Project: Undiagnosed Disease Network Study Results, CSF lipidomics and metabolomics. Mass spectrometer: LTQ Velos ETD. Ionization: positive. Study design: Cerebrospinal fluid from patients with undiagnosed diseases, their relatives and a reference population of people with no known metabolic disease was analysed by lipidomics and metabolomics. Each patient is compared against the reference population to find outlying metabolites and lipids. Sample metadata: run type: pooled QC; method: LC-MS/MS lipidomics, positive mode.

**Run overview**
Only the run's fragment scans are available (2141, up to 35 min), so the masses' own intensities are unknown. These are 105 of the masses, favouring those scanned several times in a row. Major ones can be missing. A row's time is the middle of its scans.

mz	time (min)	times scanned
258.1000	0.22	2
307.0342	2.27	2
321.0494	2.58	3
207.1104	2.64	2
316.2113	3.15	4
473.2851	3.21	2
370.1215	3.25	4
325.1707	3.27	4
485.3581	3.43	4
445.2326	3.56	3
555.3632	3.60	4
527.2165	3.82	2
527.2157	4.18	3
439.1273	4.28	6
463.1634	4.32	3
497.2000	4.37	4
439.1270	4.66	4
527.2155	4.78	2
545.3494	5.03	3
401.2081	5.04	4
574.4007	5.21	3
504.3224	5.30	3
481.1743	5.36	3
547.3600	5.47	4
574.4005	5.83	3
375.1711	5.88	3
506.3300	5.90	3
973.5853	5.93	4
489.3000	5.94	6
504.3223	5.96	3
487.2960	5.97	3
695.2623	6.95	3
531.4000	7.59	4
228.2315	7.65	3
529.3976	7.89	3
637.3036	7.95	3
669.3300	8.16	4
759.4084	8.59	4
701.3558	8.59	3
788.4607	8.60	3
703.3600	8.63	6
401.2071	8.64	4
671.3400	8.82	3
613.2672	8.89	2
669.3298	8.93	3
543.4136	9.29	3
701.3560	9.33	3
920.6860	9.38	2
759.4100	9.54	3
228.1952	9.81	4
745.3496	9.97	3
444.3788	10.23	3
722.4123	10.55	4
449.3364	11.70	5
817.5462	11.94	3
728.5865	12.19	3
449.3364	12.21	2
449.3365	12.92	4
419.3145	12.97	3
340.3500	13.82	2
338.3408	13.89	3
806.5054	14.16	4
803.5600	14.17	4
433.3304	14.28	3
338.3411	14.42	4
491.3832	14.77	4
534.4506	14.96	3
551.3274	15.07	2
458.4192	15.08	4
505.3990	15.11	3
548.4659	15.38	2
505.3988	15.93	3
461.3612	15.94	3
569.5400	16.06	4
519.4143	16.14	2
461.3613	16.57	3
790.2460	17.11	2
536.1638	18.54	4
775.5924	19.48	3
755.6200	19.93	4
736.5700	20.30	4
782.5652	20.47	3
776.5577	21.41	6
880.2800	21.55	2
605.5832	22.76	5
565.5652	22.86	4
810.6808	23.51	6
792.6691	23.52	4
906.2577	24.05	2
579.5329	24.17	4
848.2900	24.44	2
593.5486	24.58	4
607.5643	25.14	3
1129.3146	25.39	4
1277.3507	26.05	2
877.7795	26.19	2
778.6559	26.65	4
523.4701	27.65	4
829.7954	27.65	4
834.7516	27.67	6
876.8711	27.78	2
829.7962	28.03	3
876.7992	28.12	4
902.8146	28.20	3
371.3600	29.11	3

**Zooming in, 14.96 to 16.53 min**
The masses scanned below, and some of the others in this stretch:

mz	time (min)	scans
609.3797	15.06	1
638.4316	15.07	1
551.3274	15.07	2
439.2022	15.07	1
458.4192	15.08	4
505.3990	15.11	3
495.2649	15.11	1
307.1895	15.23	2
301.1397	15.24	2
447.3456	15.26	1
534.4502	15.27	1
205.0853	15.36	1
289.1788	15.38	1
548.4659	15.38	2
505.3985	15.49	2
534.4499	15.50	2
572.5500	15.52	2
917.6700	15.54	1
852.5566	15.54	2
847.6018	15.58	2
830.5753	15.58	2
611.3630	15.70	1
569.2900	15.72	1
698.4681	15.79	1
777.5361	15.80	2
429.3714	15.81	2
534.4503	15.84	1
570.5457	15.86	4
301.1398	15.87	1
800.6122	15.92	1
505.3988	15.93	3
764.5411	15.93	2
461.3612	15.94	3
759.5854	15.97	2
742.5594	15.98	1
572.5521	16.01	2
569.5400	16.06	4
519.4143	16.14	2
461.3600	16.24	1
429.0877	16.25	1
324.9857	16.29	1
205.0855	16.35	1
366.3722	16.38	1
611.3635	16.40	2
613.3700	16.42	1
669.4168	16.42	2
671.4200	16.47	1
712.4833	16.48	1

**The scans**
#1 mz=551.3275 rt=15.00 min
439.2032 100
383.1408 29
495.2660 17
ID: Mass differences fit C4H8 to 495.2660. [M+H]+ of C34H47O4P; best candidate, uncertain: bis(2,4-ditert-butylphenyl) phenyl phosphate, CC(C)(C)c1ccc(OP(=O)(Oc2ccccc2)Oc2ccc(C(C)(C)C)cc2C(C)(C)C)c(C(C)(C)C)c1.
Structure candidates for C34H47O4P [M+H]+, most likely first:
  bis(2,4-ditert-butylphenyl) phenyl phosphate, CC(C)(C)c1ccc(OP(=O)(Oc2ccccc2)Oc2ccc(C(C)(C)C)cc2C(C)(C)C)c(C(C)(C)C)c1, p=55%
  something else, p=45%

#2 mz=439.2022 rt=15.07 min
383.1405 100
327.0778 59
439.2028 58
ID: Mass differences fit C4H8 to 383.1405. Likely formula C26H31O4P ([M+H]+, ion C26H32O4P+).

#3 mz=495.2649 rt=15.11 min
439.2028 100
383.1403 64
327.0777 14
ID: Mass differences fit C4H8 to 439.2028. [M+H]+ of C30H39O4P; best candidate, uncertain: tris(4-tert-butylphenyl) phosphate, CC(C)(C)c1ccc(OP(=O)(Oc2ccc(C(C)(C)C)cc2)Oc2ccc(C(C)(C)C)cc2)cc1.
Structure candidates for C30H39O4P [M+H]+, most likely first:
  tris(4-tert-butylphenyl) phosphate, CC(C)(C)c1ccc(OP(=O)(Oc2ccc(C(C)(C)C)cc2)Oc2ccc(C(C)(C)C)cc2)cc1, p=53%
  Tris(tert-butylphenyl) phosphate, CC(C)(C)c1ccccc1OP(=O)(Oc1ccccc1C(C)(C)C)Oc1ccccc1C(C)(C)C, p=9%
  tris[4-(2-methylpropyl)phenyl] phosphate, CC(C)Cc1ccc(OP(=O)(Oc2ccc(CC(C)C)cc2)Oc2ccc(CC(C)C)cc2)cc1, p=6%
  something else, p=32%

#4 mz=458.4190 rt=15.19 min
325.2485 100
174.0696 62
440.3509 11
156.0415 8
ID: Composition C27H56NO4+; not identified further. A better scan would help confirm this. Some main peaks are unassigned, so the spectrum may be mixed.

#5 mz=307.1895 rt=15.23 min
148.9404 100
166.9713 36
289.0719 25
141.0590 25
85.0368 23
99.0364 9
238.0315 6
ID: Composition C18H27O4+; not identified further. A better scan would help confirm this. Some main peaks are unassigned, so the spectrum may be mixed.

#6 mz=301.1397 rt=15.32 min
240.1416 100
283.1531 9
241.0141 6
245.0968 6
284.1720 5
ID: Best ion formula, uncertain: C16H22NaO4+. This ion alone may not settle the call.

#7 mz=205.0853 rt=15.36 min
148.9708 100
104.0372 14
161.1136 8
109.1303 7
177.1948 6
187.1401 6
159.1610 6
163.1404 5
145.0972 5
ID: Best ion formula, uncertain: C12H13O3+. A better scan would help confirm this. Some main peaks are unassigned, so the spectrum may be mixed.

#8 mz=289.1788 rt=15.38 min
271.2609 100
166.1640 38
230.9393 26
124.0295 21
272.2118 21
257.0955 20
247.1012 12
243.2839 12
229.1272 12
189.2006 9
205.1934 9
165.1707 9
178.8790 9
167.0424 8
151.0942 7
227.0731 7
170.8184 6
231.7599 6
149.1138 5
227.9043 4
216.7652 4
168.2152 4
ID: Best ion formula, uncertain: C18H25O3+. A better scan would help confirm this. Some main peaks are unassigned, so the spectrum may be mixed.

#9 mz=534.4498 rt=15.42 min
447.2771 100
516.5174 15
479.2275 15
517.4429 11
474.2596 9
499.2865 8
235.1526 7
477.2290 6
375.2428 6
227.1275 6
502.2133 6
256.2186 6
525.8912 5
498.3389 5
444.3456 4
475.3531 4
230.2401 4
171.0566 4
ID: Best ion formula, uncertain: C33H60NO4+. A better scan would help confirm this. Some main peaks are unassigned, so the spectrum may be mixed.

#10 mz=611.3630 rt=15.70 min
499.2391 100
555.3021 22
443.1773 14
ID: Mass differences fit C4H8 to 555.3021. Best ion formula, uncertain: C40H52O3P+.
Structure candidates for C40H51O3P [M+H]+, most likely first:
  CC(C)(C)c1ccc(OP(Oc2ccc(-c3ccccc3)cc2)Oc2ccc(C(C)(C)C)cc2C(C)(C)C)c(C(C)(C)C)c1 (in silico), p=10%
  something else, p=90%

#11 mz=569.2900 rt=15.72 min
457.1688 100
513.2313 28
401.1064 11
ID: Ranked ion formulas (unconfirmed): C33H45O6S+ 0.09.

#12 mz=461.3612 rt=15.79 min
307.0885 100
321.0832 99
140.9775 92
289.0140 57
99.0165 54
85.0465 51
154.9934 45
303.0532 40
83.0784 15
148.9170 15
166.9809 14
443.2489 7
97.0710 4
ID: Best ion formula, uncertain: C29H49O4+. A better scan would help confirm this. Some main peaks are unassigned, so the spectrum may be mixed.

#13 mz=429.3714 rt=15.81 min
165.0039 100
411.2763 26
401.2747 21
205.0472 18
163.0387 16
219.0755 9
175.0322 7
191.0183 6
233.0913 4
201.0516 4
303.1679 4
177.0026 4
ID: Composition C29H49O2+; not identified further. A better scan would help confirm this. Some main peaks are unassigned, so the spectrum may be mixed.

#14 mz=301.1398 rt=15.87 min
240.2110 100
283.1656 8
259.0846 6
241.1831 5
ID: Composition C16H22NaO4+; not identified further. This ion alone may not settle the call.

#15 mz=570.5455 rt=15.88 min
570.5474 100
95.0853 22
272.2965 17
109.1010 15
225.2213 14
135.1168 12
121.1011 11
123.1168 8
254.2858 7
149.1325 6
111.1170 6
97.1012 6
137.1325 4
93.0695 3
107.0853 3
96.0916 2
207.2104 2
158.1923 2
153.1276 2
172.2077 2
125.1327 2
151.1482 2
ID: By mass alone: 135.1168 C10H15+, 123.1168 C9H15+, 121.1011 C9H13+, 109.1010 C8H13+, 95.0853 C7H11+.

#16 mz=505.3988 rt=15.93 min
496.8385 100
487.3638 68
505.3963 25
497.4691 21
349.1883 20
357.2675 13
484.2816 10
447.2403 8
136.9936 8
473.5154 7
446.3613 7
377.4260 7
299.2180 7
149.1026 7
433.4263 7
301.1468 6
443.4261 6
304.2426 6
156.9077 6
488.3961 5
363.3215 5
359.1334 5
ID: Best ion formula, uncertain: C30H53N2O4+. A better scan would help confirm this. Some main peaks are unassigned, so the spectrum may be mixed.

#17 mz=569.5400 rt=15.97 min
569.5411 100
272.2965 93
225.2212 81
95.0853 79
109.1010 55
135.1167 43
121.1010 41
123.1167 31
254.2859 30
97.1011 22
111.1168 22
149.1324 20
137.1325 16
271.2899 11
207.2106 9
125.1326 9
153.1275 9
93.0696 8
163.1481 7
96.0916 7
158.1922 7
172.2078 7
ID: By mass alone: 135.1167 C10H15+, 123.1167 C9H15+, 121.1010 C9H13+, 109.1010 C8H13+, 95.0853 C7H11+.

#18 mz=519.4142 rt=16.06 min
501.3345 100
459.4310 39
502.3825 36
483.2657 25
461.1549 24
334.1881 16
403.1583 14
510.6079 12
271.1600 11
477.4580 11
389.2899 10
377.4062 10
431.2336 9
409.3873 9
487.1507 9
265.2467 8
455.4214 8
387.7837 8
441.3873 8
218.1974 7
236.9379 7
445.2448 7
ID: Best ion formula, uncertain: C31H55N2O4+.

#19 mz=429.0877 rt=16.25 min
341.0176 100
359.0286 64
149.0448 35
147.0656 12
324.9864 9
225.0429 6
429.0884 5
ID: Likely siloxane background ion.

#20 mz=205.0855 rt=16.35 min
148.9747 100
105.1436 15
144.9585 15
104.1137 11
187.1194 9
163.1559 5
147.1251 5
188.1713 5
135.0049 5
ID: Best ion formula, uncertain: C12H13O3+. A better scan would help confirm this. Some main peaks are unassigned, so the spectrum may be mixed.

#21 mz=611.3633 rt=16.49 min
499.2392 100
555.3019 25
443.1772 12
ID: Mass differences fit C4H8 to 555.3019. Best ion formula, uncertain: C40H52O3P+.
Structure candidates for C40H51O3P [M+H]+, most likely first:
  CC(C)(C)c1ccc(OP(Oc2ccc(-c3ccccc3)cc2)Oc2ccc(C(C)(C)C)cc2C(C)(C)C)c(C(C)(C)C)c1 (in silico), p=10%
  something else, p=90%

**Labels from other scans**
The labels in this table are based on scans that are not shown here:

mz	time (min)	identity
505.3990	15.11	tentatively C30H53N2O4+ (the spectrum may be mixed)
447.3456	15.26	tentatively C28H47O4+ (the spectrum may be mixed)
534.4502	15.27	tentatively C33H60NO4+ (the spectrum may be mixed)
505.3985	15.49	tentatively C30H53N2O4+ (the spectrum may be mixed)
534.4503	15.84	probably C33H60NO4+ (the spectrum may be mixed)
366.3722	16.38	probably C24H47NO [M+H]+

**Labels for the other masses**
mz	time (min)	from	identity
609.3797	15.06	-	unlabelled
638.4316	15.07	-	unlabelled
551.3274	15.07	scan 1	tentatively bis(2,4-ditert-butylphenyl) phenyl phosphate, C34H47O4P [M+H]+, usually a lab contaminant
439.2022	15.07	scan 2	probably C26H31O4P [M+H]+
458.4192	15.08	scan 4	probably C27H56NO4+ (the spectrum may be mixed)
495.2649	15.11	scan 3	tentatively tris(4-tert-butylphenyl) phosphate, C30H39O4P [M+H]+, usually a lab contaminant
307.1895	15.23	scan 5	probably C18H27O4+ (the spectrum may be mixed)
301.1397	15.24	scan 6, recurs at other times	tentatively C16H22NaO4+ (perhaps background, or a peak's tail)
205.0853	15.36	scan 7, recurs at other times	tentatively C12H13O3+ (the spectrum may be mixed) (perhaps background, or a peak's tail)
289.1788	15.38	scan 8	tentatively C18H25O3+ (the spectrum may be mixed)
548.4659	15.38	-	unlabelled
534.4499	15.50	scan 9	tentatively C33H60NO4+ (the spectrum may be mixed)
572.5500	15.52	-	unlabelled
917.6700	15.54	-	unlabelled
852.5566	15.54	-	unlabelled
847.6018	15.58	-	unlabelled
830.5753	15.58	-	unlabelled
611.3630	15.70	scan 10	tentatively C40H52O3P+
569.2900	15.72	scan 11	unlabelled
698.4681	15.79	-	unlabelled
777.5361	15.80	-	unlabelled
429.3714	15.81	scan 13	probably C29H49O2+ (the spectrum may be mixed)
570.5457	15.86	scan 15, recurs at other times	unlabelled (perhaps background, or a peak's tail)
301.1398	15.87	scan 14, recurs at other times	probably C16H22NaO4+ (perhaps background, or a peak's tail)
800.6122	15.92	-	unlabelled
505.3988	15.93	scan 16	tentatively C30H53N2O4+ (the spectrum may be mixed)
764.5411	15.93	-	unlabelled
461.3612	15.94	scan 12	tentatively C29H49O4+ (the spectrum may be mixed)
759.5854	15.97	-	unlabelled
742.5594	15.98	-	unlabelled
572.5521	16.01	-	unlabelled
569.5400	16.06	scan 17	unlabelled
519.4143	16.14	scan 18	tentatively C31H55N2O4+
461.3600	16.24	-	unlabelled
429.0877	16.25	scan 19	probably a siloxane background ion
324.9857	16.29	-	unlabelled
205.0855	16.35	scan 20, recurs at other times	tentatively C12H13O3+ (the spectrum may be mixed) (perhaps background, or a peak's tail)
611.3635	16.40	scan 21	tentatively C40H52O3P+
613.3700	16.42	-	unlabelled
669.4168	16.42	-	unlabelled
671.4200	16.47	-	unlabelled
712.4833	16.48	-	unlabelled